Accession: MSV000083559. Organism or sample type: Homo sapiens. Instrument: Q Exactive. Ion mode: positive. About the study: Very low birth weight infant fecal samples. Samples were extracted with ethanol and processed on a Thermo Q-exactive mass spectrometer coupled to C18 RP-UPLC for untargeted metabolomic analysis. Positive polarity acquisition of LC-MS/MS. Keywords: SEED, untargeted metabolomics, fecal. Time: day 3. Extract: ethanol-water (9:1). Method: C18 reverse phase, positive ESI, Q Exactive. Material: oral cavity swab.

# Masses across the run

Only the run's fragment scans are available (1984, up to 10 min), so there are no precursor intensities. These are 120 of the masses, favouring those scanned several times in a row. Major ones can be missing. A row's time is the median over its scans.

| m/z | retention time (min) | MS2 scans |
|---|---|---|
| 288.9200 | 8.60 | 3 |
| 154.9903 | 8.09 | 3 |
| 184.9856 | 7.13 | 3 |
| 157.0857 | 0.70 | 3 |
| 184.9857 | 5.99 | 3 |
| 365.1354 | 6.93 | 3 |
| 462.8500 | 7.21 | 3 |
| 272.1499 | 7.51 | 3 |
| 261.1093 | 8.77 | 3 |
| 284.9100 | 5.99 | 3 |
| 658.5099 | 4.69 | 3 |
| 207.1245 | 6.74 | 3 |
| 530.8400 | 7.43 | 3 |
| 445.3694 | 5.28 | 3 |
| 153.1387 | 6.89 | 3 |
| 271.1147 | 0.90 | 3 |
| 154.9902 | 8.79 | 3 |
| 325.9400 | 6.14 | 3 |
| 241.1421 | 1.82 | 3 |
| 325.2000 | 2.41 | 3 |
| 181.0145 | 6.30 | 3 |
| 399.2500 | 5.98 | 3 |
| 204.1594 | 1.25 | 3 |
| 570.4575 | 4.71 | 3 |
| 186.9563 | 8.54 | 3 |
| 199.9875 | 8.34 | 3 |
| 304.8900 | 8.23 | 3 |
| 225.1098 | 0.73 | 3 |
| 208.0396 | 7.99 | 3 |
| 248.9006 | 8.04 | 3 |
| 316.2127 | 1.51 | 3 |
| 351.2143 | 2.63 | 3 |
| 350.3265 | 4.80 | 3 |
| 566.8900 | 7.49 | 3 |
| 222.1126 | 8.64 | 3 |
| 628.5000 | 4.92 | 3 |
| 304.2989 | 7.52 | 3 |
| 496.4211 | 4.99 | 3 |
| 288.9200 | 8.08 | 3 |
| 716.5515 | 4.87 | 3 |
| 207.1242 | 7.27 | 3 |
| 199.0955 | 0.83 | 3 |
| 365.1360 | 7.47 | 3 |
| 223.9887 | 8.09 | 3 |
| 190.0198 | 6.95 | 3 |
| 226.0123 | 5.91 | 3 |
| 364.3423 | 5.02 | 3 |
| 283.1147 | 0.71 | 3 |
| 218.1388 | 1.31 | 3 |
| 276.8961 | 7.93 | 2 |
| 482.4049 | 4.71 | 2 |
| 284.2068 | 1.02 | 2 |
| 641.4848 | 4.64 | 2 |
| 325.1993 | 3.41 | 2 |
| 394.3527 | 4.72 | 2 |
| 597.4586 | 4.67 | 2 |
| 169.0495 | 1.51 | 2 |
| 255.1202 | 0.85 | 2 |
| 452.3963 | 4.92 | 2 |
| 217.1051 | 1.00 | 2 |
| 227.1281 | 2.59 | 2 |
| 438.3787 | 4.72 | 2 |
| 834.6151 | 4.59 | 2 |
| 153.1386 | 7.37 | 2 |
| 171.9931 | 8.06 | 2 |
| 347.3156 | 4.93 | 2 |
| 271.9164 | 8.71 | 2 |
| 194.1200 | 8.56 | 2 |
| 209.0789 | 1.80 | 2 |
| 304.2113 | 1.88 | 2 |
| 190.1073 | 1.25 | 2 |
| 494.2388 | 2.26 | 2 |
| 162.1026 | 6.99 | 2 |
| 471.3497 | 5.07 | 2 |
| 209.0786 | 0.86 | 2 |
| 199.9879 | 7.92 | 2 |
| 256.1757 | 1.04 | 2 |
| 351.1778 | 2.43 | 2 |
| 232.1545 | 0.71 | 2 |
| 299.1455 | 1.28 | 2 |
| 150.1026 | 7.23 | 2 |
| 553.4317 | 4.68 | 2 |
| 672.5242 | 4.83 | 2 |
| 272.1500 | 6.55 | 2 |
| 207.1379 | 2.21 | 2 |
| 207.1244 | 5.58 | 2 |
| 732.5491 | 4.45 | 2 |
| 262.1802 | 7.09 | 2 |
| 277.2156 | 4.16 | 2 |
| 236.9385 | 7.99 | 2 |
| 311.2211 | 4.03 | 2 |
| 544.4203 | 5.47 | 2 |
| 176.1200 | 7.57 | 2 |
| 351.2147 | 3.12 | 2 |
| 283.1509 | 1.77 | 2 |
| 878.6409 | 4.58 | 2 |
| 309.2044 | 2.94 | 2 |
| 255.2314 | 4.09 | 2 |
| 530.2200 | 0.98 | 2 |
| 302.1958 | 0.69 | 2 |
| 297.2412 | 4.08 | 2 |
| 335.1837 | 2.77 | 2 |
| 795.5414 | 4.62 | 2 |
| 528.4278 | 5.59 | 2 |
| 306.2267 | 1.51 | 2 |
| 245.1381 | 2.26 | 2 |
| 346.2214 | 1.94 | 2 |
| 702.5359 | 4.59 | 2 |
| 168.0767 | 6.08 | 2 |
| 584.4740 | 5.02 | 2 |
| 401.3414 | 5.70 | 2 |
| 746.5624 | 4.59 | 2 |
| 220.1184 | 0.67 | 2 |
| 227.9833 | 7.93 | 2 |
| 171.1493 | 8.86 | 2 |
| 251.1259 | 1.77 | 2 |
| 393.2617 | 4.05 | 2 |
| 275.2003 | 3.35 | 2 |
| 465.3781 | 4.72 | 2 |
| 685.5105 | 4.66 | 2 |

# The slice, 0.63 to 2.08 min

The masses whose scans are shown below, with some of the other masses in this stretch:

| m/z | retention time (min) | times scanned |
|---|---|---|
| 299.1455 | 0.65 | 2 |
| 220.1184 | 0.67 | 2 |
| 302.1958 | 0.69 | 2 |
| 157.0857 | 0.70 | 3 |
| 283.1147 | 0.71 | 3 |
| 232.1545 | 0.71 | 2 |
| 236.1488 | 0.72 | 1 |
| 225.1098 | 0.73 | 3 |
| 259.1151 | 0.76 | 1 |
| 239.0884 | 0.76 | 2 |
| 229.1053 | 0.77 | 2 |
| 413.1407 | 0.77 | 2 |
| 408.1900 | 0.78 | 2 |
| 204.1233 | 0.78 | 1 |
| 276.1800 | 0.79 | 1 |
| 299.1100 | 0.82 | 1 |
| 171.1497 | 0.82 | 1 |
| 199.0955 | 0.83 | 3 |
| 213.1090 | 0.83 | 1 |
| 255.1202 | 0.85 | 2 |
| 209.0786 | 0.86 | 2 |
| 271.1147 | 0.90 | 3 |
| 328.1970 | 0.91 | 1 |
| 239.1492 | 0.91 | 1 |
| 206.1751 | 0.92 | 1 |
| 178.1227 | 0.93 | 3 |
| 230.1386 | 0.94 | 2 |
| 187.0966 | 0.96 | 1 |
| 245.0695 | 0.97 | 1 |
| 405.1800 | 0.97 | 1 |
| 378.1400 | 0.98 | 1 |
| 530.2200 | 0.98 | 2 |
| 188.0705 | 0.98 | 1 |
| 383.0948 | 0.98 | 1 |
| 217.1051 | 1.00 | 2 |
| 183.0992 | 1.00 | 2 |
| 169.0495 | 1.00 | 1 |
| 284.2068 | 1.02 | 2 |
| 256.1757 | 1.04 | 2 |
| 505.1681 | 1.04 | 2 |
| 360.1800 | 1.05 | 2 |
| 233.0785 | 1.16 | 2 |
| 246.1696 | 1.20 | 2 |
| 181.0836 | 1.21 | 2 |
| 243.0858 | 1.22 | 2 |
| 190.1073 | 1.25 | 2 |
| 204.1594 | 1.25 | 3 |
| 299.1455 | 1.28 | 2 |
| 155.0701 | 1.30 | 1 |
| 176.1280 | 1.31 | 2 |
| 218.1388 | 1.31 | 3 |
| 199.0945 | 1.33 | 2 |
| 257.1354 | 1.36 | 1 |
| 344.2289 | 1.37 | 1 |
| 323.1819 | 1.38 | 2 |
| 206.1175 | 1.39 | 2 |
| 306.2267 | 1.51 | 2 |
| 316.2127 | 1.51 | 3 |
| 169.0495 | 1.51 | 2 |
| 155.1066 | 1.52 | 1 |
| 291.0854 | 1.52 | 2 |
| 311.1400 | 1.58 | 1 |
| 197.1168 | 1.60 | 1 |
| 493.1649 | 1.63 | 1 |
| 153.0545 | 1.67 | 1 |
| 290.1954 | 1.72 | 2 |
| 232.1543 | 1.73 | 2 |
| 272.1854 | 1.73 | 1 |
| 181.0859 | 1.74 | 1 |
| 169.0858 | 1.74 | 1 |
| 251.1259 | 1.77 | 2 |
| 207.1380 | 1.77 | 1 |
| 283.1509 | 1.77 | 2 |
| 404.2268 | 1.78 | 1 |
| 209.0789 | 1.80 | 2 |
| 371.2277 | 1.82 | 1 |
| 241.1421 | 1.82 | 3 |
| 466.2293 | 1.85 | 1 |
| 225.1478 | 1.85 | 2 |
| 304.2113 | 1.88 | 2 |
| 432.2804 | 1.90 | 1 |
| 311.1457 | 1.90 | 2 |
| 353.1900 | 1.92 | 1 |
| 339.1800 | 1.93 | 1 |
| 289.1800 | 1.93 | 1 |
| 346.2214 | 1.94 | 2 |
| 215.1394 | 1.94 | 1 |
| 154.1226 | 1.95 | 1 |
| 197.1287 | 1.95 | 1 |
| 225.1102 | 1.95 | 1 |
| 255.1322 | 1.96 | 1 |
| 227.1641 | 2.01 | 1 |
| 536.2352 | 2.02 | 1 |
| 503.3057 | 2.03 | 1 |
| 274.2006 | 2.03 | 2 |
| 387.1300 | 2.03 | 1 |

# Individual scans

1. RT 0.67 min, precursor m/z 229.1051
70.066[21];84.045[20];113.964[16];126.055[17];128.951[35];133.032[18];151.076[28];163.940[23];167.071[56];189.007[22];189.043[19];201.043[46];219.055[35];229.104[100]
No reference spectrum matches. No confident formula. By mass alone: 84.045 C4H6NO+, 70.066 C4H8N+.

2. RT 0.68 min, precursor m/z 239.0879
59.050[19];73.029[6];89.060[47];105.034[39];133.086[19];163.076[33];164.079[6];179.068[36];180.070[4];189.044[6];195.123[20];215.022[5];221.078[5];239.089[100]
Best ion formula, uncertain: C10H16NaO5+. This scan alone may not settle the call.
Peak formulas, by exact mass: 59.050: C3H7O+; 73.029: C3H5O2+; 89.060: C4H9O2+; 105.034: C7H5O+; 133.086: C6H13O3+; 163.076: C10H11O2+; 179.068: C8H12NaO3+ loss of C2H4O2; 221.078: C10H14NaO4+ loss of H2O; 239.089: precursor

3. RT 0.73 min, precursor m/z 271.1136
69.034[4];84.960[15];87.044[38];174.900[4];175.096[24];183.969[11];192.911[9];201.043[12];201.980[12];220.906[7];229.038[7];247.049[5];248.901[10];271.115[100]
Best ion formula, uncertain: C11H20NaO6+.

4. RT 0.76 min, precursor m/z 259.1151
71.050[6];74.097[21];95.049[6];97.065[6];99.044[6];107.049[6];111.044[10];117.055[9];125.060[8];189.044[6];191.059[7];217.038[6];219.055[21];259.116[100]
Best ion formula, uncertain: C12H19O6+. This scan alone may not settle the call.

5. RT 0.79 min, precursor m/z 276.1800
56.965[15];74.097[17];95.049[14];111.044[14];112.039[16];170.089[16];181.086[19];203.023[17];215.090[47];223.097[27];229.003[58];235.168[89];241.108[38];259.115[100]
Best ion formula, uncertain: C13H26NO5+. Another ion of the same compound would help confirm this. Much of the strong signal is not assigned to this ion.

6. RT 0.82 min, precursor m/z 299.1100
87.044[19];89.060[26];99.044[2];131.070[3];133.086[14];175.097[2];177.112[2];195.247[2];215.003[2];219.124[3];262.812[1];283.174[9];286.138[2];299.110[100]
Best ion formula, uncertain: C12H20NaO7+. This scan alone may not settle the call.
Peak formulas, by exact mass: 87.044: C4H7O2+; 89.060: C4H9O2+; 99.044: C5H7O2+; 131.070: C6H11O3+; 133.086: C6H13O3+; 175.097: C8H15O4+; 177.112: C8H17O4+; 219.124: C10H19O5+ loss of C2HNaO2; 299.110: precursor
Chance of each structure for C12H20O7 [M+Na]+: Triethyl citrate, CCOC(=O)CC(O)(CC(=O)OCC)C(=O)OCC (0.24); 3R-[3R-(3R-Hydroxybutyryloxy)-butyryloxy)buteric acid, CC(O)CC(=O)OC(C)CC(=O)OC(C)CC(=O)O (0.03); none of these (0.73)

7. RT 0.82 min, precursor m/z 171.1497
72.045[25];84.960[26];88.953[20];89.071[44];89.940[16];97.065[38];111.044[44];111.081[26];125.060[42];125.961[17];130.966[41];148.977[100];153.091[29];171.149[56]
Best ion formula, uncertain: C9H19N2O+. This scan alone may not settle the call. Much of the strong signal is not assigned to this ion.

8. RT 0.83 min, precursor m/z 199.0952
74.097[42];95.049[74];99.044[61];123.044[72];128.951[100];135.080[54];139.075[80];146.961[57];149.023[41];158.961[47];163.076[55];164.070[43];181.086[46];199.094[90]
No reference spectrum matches. No confident formula. Precursor loses H2O to 181.086, C2H4O2 to 139.075, CH2O2 + H2O to 135.080.

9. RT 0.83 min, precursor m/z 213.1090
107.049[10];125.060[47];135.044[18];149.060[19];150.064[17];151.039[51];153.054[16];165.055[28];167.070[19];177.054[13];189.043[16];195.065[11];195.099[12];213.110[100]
Best ion formula, uncertain: C9H18NaO4+. This spectrum alone may not be enough to confirm it. Much of the strong signal is not assigned to this ion.

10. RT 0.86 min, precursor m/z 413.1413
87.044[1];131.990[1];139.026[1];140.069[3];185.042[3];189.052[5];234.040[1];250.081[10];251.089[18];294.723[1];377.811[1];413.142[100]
Tentatively COc1cc(CC(O)CO)cc(OC)c1OC1OC(CO)C(O)C(O)C1O or a related isomer (C17H26O10, [M+Na]+).
Peak formulas, by exact mass: 87.044: C4H7O2+; 185.042: C6H10NaO5+; 189.052: C9H10NaO3+; 251.089: C11H16NaO5+; 413.142: precursor

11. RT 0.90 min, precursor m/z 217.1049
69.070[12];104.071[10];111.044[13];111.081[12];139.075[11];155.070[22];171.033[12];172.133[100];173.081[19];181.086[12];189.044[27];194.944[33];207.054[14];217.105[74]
Best ion formula, uncertain: C9H14N4NaO+. This scan alone may not settle the call. Much of the strong signal is not assigned to this ion.

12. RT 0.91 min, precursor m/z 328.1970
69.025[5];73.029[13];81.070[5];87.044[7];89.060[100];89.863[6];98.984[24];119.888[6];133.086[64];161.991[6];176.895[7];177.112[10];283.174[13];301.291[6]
Tentatively O=COCCOCCOCCOCCOCCOCCO or a related isomer (C13H26O8, [M+NH4]+).
Peak formulas, by exact mass: 73.029: C3H5O2+; 81.070: C6H9+; 87.044: C4H7O2+; 89.060: C4H9O2+; 133.086: C6H13O3+; 177.112: C8H17O4+; 283.174: C12H27O7+ loss of CH3NO
Chance of each structure for C13H26O8 [M+NH4]+: O=COCCOCCOCCOCCOCCOCCO (0.37); none of these (0.63)

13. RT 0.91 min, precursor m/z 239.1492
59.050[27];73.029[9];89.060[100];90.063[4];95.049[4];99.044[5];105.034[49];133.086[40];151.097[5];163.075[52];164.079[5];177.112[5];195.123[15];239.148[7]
[M+H]+ of C10H22O6; probably pentaethylene glycol, OCCOCCOCCOCCOCCO or a near isomer.
Peak formulas, by exact mass: 59.050: C3H7O+; 73.029: C3H5O2+; 89.060: C4H9O2+; 95.049: C6H7O+; 99.044: C5H7O2+; 105.034: C7H5O+; 133.086: C6H13O3+; 151.097: C6H15O4+ loss of C4H8O2; 177.112: C8H17O4+ loss of C2H6O2; 195.123: C8H19O5+ loss of C2H4O; 239.148: precursor
Chance of each structure for C10H22O6 [M+H]+: pentaethylene glycol, OCCOCCOCCOCCOCCO (0.45); none of these (0.55)

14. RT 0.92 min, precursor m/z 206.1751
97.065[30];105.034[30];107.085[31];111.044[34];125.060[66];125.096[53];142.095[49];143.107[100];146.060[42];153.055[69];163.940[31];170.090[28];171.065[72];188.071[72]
C10H24NO3+; most likely C10H20O3 as [M+NH4]+. No structure assigned. Much of the strong signal is not assigned to this ion.

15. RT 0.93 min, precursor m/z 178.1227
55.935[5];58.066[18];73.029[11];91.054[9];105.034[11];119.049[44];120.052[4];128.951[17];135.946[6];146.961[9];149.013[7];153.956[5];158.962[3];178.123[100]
C11H16NO+; most likely C11H16NO as [M]+. No structure assigned.
Peak formulas, by exact mass: 58.066: C3H8N+; 91.054: C7H7+ loss of C4H9NO; 105.034: C7H5O+ loss of C4H11N; 119.049: C8H7O+ loss of C3H9N; 178.123: precursor
Chance of each structure for C11H16NO [M]+: trimethyl(phenacyl)azanium, C[N+](C)(C)CC(=O)c1ccccc1 (0.51); none of these (0.49)

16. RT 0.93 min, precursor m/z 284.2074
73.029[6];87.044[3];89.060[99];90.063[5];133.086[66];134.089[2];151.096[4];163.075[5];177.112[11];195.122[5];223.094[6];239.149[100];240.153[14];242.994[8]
Tentatively 3,6,9,12,15-Pentaoxaheptadecan-1-ol, CCOCCOCCOCCOCCOCCO (C12H26O6, [M+NH4]+). Class: Organooxygen compounds.
Peak formulas, by exact mass: 73.029: C3H5O2+; 89.060: C4H9O2+; 133.086: C6H13O3+; 151.096: C6H15O4+; 195.122: C8H19O5+ loss of C4H11NO; 239.149: C10H23O6+ loss of C2H7N
Chance of each structure for C12H26O6 [M+NH4]+: 3,6,9,12,15-Pentaoxaheptadecan-1-ol, CCOCCOCCOCCOCCOCCO (0.55); none of these (0.45)

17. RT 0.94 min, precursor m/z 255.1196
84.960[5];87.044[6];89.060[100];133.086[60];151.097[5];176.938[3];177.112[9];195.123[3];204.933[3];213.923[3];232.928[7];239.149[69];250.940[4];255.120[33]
C11H20NaO5+; most likely C11H20O5 as [M+Na]+. No structure assigned. This scan alone may not settle the call.
Peak formulas, by exact mass: 87.044: C4H7O2+; 89.060: C4H9O2+; 133.086: C6H13O3+; 151.097: C6H15O4+; 177.112: C8H17O4+ loss of C3H3NaO; 255.120: precursor

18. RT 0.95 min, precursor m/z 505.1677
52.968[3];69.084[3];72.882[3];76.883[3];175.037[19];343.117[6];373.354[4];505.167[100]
C23H30NaO11+; most likely C23H30O11 as [M+Na]+. No structure assigned. This scan alone may not settle the call.
Peak formulas, by exact mass: 175.037: C8H8NaO3+; 505.167: precursor
Chance of each structure for C23H30O11 [M+Na]+: COc1cc(C(CO)C(O)c2ccc(OC3OC(CO)C(O)C(O)C3O)c(OC)c2)ccc1O (0.12); none of these (0.88)

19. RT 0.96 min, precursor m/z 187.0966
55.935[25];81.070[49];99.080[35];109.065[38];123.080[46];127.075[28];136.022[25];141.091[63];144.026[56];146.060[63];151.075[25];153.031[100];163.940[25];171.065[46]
C9H15O4+; most likely C9H14O4 as [M+H]+. No structure assigned. Much of the strong signal is not assigned to this ion.

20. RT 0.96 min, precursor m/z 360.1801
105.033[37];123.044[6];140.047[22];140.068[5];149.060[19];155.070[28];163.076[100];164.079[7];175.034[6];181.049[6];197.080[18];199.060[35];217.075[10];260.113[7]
Best ion formula, uncertain: C20H26NO5+.
Peak formulas, by exact mass: 105.033: C7H5O+; 123.044: C7H7O2+; 149.060: C9H9O2+; 155.070: C8H11O3+; 163.076: C10H11O2+; 181.049: C9H9O4+; 197.080: C10H13O4+; 199.060: C9H11O5+
Chance of each structure for C20H22O5 [M+NH4]+: Di(propylene glycol) dibenzoate, CC(COCC(C)OC(=O)c1ccccc1)OC(=O)c1ccccc1 (0.31); 2-(2-benzoyloxypropoxy)propyl benzoate, CC(COC(=O)c1ccccc1)OCC(C)OC(=O)c1ccccc1 (0.10); 3-(3-benzoyloxypropoxy)propyl benzoate, O=C(OCCCOCCCOC(=O)c1ccccc1)c1ccccc1 (0.09); 2-(1-benzoyloxypropan-2-yloxy)propyl benzoate, CC(COC(=O)c1ccccc1)OC(C)COC(=O)c1ccccc1 (0.04); none of these (0.46)

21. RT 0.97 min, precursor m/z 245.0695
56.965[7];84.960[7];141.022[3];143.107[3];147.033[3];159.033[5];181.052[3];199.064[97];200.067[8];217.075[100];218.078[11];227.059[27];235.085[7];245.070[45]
Likely metal adduct ion.

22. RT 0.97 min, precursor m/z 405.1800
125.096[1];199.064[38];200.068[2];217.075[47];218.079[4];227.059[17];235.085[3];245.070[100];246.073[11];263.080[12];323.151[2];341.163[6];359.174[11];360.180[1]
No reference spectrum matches. Candidate ion formulas, none certain: C16H29N4O6S+, score 0.11. Precursor loses CH2O2 to 359.174.

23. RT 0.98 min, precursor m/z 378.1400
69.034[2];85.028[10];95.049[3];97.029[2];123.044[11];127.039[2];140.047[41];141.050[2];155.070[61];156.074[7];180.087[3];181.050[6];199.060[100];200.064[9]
Glucosyringic acid, COc1cc(C(=O)O)cc(OC)c1OC1OC(CO)C(O)C(O)C1O or a close isomer (C15H20O10, [M+NH4]+).
Peak formulas, by exact mass: 85.028: C4H5O2+; 123.044: C7H7O2+; 155.070: C8H11O3+; 181.050: C9H9O4+; 199.060: C9H11O5+
Chance of each structure for C15H20O10 [M+NH4]+: Glucosyringic acid, COc1cc(C(=O)O)cc(OC)c1OC1OC(CO)C(O)C(O)C1O (0.40); Benzoic acid + 1O, 2MeO, O-Hex, COc1cc(C(=O)OC2OC(CO)C(O)C(O)C2O)cc(OC)c1O (0.12); none of these (0.48)

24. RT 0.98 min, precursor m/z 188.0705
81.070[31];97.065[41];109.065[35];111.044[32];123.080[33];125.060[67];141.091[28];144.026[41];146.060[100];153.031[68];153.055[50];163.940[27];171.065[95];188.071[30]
Best ion formula, uncertain: C11H10NO2+. Much of the strong signal is not assigned to this ion.

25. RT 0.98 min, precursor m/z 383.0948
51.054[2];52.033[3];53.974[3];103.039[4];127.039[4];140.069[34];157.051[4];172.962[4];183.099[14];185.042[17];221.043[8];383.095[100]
Elutes with scan 23, and the two masses fit one molecule, C15H20O10, as [M+NH4]+ there and [M+Na]+ here. So this ion is probably C15H20NaO10+.
Peak formulas, by exact mass: 103.039: C4H7O3+; 127.039: C6H7O3+; 183.099: C8H16NaO3+; 185.042: C6H10NaO5+; 221.043: C9H10NaO5+; 383.095: precursor
Chance of each structure for C15H20O10 [M+Na]+: Glucosyringic acid, COc1cc(C(=O)O)cc(OC)c1OC1OC(CO)C(O)C(O)C1O (0.06); Benzoic acid + 1O, 2MeO, O-Hex, COc1cc(C(=O)OC2OC(CO)C(O)C(O)C2O)cc(OC)c1O (0.04); none of these (0.90)

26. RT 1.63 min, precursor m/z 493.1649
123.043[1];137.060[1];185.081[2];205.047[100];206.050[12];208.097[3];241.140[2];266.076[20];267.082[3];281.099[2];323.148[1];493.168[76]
C22H30NaO11+; most likely C22H30O11 as [M+Na]+. No structure assigned.
Peak formulas, by exact mass: 205.047: C9H10NaO4+; 493.168: precursor
Chance of each structure for C22H30O11 [M+Na]+: COc1cc(C(O)C(CO)Oc2c(OC)cc(C(O)C(O)CO)cc2OC)cc(OC)c1O (in silico) (0.18); none of these (0.82)

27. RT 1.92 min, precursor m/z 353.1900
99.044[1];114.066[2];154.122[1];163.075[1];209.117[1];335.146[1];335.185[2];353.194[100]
Best ion formula, uncertain: C17H30NaO6+. This scan alone may not settle the call.
Peak formulas, by exact mass: 99.044: C5H7O2+; 163.075: C10H11O2+; 209.117: C12H17O3+; 335.185: C17H28NaO5+ loss of H2O; 353.194: precursor

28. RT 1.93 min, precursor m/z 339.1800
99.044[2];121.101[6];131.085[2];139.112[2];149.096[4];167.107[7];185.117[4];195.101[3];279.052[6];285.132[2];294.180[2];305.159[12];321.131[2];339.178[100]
Best ion formula, uncertain: C18H27O6+. This scan alone may not settle the call.
Peak formulas, by exact mass: 99.044: C5H7O2+; 121.101: C9H13+; 131.085: C10H11+; 139.112: C9H15O+; 149.096: C10H13O+; 167.107: C10H15O2+; 185.117: C10H17O3+; 195.101: C11H15O3+; 285.132: C14H21O6+ loss of C4H6; 339.178: precursor

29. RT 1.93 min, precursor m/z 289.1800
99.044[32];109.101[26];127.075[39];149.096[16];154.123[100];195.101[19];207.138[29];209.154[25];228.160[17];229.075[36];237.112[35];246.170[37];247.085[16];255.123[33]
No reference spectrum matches. No confident formula. By mass alone: 109.101 C8H13+.

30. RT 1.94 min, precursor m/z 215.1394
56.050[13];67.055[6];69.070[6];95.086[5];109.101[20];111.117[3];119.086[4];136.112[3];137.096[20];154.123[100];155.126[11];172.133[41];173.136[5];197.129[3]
Likely Dethiobiotin, CC1NC(=O)NC1CCCCCC(=O)O (C10H18N2O3, [M+H]+).
Peak formulas, by exact mass: 56.050: C3H6N+; 67.055: C5H7+; 69.070: C5H9+; 95.086: C7H11+; 109.101: C8H13+; 119.086: C9H11+; 137.096: C9H13O+ loss of CH6N2O2; 154.123: C9H16NO+ loss of CH3NO2; 172.133: C9H18NO2+ loss of HNCO
Chance of each structure for C10H18N2O3 [M+H]+: Dethiobiotin, CC1NC(=O)NC1CCCCCC(=O)O (0.78); none of these (0.22)

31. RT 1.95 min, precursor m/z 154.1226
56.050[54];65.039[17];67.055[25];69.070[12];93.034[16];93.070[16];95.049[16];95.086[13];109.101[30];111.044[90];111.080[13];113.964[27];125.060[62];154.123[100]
Composition C9H16NO+; not identified further.
Peak formulas, by exact mass: 56.050: C3H6N+ loss of C6H10O; 65.039: C5H5+ loss of C4H11NO; 67.055: C5H7+ loss of C4H9NO; 69.070: C5H9+ loss of C4H7NO; 93.070: C7H9+ loss of C2H7NO; 95.049: C6H7O+ loss of C3H9N; 95.086: C7H11+ loss of C2H5NO; 109.101: C8H13+ loss of CH3NO; 111.080: C7H11O+ loss of C2H5N; 154.123: precursor
Chance of each structure for C9H17NO2 [M+H-H2O]+: gabapentin, NCC1(CC(=O)O)CCCCC1 (0.22); none of these (0.78)

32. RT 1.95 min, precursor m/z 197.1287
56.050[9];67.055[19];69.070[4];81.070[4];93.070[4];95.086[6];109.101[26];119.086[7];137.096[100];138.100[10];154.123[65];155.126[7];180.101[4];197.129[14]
Appears at about the same time as scan 30, and the two masses fit one molecule, C10H18N2O3, as [M+H]+ there and [M+H-H2O]+ here. So this ion is probably C10H17N2O2+.
Peak formulas, by exact mass: 56.050: C3H6N+; 67.055: C5H7+; 69.070: C5H9+; 93.070: C7H9+; 95.086: C7H11+; 109.101: C8H13+ loss of C2H4N2O2; 119.086: C9H11+ loss of CH6N2O2; 137.096: C9H13O+ loss of CH4N2O; 154.123: C9H16NO+ loss of HNCO; 197.129: precursor

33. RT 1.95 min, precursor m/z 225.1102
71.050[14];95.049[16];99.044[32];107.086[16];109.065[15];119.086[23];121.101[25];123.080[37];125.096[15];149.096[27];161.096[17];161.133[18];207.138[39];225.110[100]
Composition C12H17O4+; not identified further. Another ion of the same compound would help confirm this.
Peak formulas, by exact mass: 71.050: C4H7O+; 95.049: C6H7O+; 99.044: C5H7O2+; 107.086: C8H11+; 109.065: C7H9O+; 119.086: C9H11+; 121.101: C9H13+; 123.080: C8H11O+; 125.096: C8H13O+; 149.096: C10H13O+ loss of C2H4O3; 161.096: C11H13O+ loss of CH2O2 + H2O; 225.110: precursor

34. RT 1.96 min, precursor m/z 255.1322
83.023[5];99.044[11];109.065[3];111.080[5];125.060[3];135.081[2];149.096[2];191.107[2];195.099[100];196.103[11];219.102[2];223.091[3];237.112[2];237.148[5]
Best ion formula, uncertain: C12H19N2O4+. This scan alone may not settle the call. Much of the strong signal is not assigned to this ion.

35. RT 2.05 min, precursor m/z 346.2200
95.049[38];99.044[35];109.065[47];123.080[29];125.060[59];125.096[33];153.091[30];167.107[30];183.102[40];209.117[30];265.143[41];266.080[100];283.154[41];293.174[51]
C17H32NO6+; most likely C17H28O6 as [M+NH4]+. No structure assigned. This scan alone may not settle the call.
Peak formulas, by exact mass: 95.049: C6H7O+; 99.044: C5H7O2+; 109.065: C7H9O+; 123.080: C8H11O+; 125.060: C7H9O2+; 125.096: C8H13O+; 153.091: C9H13O2+; 167.107: C10H15O2+; 183.102: C10H15O3+; 265.143: C15H21O4+; 283.154: C15H23O5+; 293.174: C17H25O4+ loss of 2 H2O + NH3

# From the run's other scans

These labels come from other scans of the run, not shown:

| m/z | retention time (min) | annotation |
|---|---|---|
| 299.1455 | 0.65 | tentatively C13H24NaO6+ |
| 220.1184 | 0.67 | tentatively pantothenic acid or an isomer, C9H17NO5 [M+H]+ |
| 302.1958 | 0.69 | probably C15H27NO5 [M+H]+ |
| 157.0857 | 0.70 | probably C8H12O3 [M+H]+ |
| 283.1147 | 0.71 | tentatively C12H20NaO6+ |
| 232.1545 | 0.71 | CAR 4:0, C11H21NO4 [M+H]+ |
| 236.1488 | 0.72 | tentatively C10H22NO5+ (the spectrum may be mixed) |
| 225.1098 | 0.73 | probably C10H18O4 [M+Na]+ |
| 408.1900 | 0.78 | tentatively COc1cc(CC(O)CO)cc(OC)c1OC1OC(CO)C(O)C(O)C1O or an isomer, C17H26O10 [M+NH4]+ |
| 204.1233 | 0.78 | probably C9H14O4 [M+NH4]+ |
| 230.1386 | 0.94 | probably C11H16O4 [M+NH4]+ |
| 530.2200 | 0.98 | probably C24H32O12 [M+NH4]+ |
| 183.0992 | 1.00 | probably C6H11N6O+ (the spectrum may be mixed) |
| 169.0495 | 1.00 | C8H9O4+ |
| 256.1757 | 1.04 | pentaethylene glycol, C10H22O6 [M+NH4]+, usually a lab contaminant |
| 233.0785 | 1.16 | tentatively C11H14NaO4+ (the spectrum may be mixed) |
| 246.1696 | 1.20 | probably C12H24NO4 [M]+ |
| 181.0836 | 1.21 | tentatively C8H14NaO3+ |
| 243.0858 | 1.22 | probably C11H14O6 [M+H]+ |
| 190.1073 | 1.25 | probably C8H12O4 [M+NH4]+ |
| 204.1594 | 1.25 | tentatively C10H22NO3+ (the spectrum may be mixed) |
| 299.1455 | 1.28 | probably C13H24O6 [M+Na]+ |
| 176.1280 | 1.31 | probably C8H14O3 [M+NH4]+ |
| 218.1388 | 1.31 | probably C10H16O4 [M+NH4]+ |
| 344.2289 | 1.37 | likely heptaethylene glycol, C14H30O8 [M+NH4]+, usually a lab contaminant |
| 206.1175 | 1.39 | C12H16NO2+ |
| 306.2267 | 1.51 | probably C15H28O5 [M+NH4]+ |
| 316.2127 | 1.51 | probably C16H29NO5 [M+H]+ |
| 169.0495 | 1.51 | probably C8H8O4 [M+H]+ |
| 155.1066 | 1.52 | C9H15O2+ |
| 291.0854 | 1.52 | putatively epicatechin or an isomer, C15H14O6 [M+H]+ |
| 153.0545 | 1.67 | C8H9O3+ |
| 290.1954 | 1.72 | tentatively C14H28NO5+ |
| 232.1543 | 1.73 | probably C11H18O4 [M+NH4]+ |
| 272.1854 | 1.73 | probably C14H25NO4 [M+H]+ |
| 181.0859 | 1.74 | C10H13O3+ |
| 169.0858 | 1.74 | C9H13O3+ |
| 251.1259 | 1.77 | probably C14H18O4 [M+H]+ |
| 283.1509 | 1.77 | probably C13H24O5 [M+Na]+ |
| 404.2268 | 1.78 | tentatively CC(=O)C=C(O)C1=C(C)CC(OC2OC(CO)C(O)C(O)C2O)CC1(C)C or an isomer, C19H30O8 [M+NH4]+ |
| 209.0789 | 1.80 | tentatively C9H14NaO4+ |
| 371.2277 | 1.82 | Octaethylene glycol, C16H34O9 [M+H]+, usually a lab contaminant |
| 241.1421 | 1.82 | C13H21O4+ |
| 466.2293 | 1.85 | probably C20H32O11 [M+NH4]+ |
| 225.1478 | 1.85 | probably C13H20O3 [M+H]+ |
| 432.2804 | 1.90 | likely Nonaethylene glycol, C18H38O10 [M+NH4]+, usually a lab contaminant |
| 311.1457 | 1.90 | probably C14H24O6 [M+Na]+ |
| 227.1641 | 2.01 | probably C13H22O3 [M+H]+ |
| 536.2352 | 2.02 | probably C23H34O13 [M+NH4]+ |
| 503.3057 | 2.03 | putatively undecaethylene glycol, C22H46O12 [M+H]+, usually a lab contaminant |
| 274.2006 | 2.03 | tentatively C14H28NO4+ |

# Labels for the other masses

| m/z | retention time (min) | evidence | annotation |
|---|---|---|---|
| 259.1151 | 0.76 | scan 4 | tentatively C12H19O6+ |
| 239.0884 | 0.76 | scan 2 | tentatively C10H16NaO5+ |
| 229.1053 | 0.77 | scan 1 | no label |
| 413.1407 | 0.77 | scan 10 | tentatively COc1cc(CC(O)CO)cc(OC)c1OC1OC(CO)C(O)C(O)C1O or an isomer, C17H26O10 [M+Na]+ |
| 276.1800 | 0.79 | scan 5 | tentatively C13H26NO5+ (the spectrum may be mixed) |
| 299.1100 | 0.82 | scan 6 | tentatively C12H20NaO7+ |
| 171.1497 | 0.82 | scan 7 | tentatively C9H19N2O+ (the spectrum may be mixed) |
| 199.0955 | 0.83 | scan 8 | no label |
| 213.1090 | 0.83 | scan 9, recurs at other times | tentatively C9H18NaO4+ (the spectrum may be mixed) (perhaps background, or a peak's tail) |
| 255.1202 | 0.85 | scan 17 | probably C11H20O5 [M+Na]+ |
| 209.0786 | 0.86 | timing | probably [M+Na]+ of the molecule that gives 204.1233 (C9H14O4) |
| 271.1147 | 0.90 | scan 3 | tentatively C11H20NaO6+ |
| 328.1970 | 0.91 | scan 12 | tentatively O=COCCOCCOCCOCCOCCOCCO or an isomer, C13H26O8 [M+NH4]+, usually a lab contaminant |
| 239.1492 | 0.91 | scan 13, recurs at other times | likely pentaethylene glycol or an isomer, C10H22O6 [M+H]+, usually a lab contaminant (perhaps background, or a peak's tail) |
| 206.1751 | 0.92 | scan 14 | probably C10H20O3 [M+NH4]+ (the spectrum may be mixed) |
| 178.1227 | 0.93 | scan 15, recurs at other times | probably C11H16NO [M]+ (perhaps background, or a peak's tail) |
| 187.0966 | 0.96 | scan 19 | probably C9H14O4 [M+H]+ (the spectrum may be mixed) |
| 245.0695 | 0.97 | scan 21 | probably a metal adduct ion |
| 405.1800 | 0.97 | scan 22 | no label |
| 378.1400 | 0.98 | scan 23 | Glucosyringic acid or an isomer, C15H20O10 [M+NH4]+ |
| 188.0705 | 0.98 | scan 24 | tentatively C11H10NO2+ (the spectrum may be mixed) |
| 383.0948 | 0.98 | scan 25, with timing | probably [M+Na]+ of the molecule that gives 378.1400 (Glucosyringic acid or an isomer) |
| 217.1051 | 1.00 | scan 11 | tentatively C9H14N4NaO+ (the spectrum may be mixed) |
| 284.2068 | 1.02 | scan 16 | tentatively 3,6,9,12,15-Pentaoxaheptadecan-1-ol, C12H26O6 [M+NH4]+, usually a lab contaminant |
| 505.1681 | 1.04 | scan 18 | probably C23H30O11 [M+Na]+ |
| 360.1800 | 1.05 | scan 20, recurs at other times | tentatively C20H26NO5+ (perhaps background, or a peak's tail) |
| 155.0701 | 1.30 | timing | probably [M+H-H2O]+ of the molecule that gives 190.1073 (C8H12O4) |
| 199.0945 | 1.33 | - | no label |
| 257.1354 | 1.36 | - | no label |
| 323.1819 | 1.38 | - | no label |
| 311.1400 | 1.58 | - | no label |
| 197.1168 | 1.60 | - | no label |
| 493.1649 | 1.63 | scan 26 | probably C22H30O11 [M+Na]+ |
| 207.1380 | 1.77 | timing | probably [M+H-H2O]+ of the molecule that gives 225.1478 (C13H20O3) |
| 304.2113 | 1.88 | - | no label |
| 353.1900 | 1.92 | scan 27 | tentatively C17H30NaO6+ |
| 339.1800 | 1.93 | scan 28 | tentatively C18H27O6+ |
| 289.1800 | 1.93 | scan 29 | no label |
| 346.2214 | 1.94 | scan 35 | probably C17H28O6 [M+NH4]+ |
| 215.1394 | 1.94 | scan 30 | likely Dethiobiotin, C10H18N2O3 [M+H]+ |
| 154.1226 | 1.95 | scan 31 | C9H16NO+ |
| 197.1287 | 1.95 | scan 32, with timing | probably [M+H-H2O]+ of the molecule that gives 215.1394 (likely Dethiobiotin) |
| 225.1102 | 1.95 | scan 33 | probably C12H17O4+ |
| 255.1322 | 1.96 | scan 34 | tentatively C12H19N2O4+ (the spectrum may be mixed) |
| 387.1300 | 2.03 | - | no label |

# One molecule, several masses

- At 0.78 min, 2 masses probably come from one molecule, C9H14O4: 204.1233 [M+NH4]+ and 209.0786 [M+Na]+.
- At 0.98 min, 2 masses probably come from one molecule, Glucosyringic acid or an isomer (C15H20O10): 378.1400 [M+NH4]+ and 383.0948 [M+Na]+.
- At 1.25 min, 2 masses probably come from one molecule, C8H12O4: 190.1073 [M+NH4]+ and 155.0701 [M+H-H2O]+.
- At 1.85 min, 2 masses probably come from one molecule, C13H20O3: 225.1478 [M+H]+ and 207.1380 [M+H-H2O]+.
- At 1.94 min, 2 masses probably come from one molecule, likely Dethiobiotin (C10H18N2O3): 215.1394 [M+H]+ and 197.1287 [M+H-H2O]+.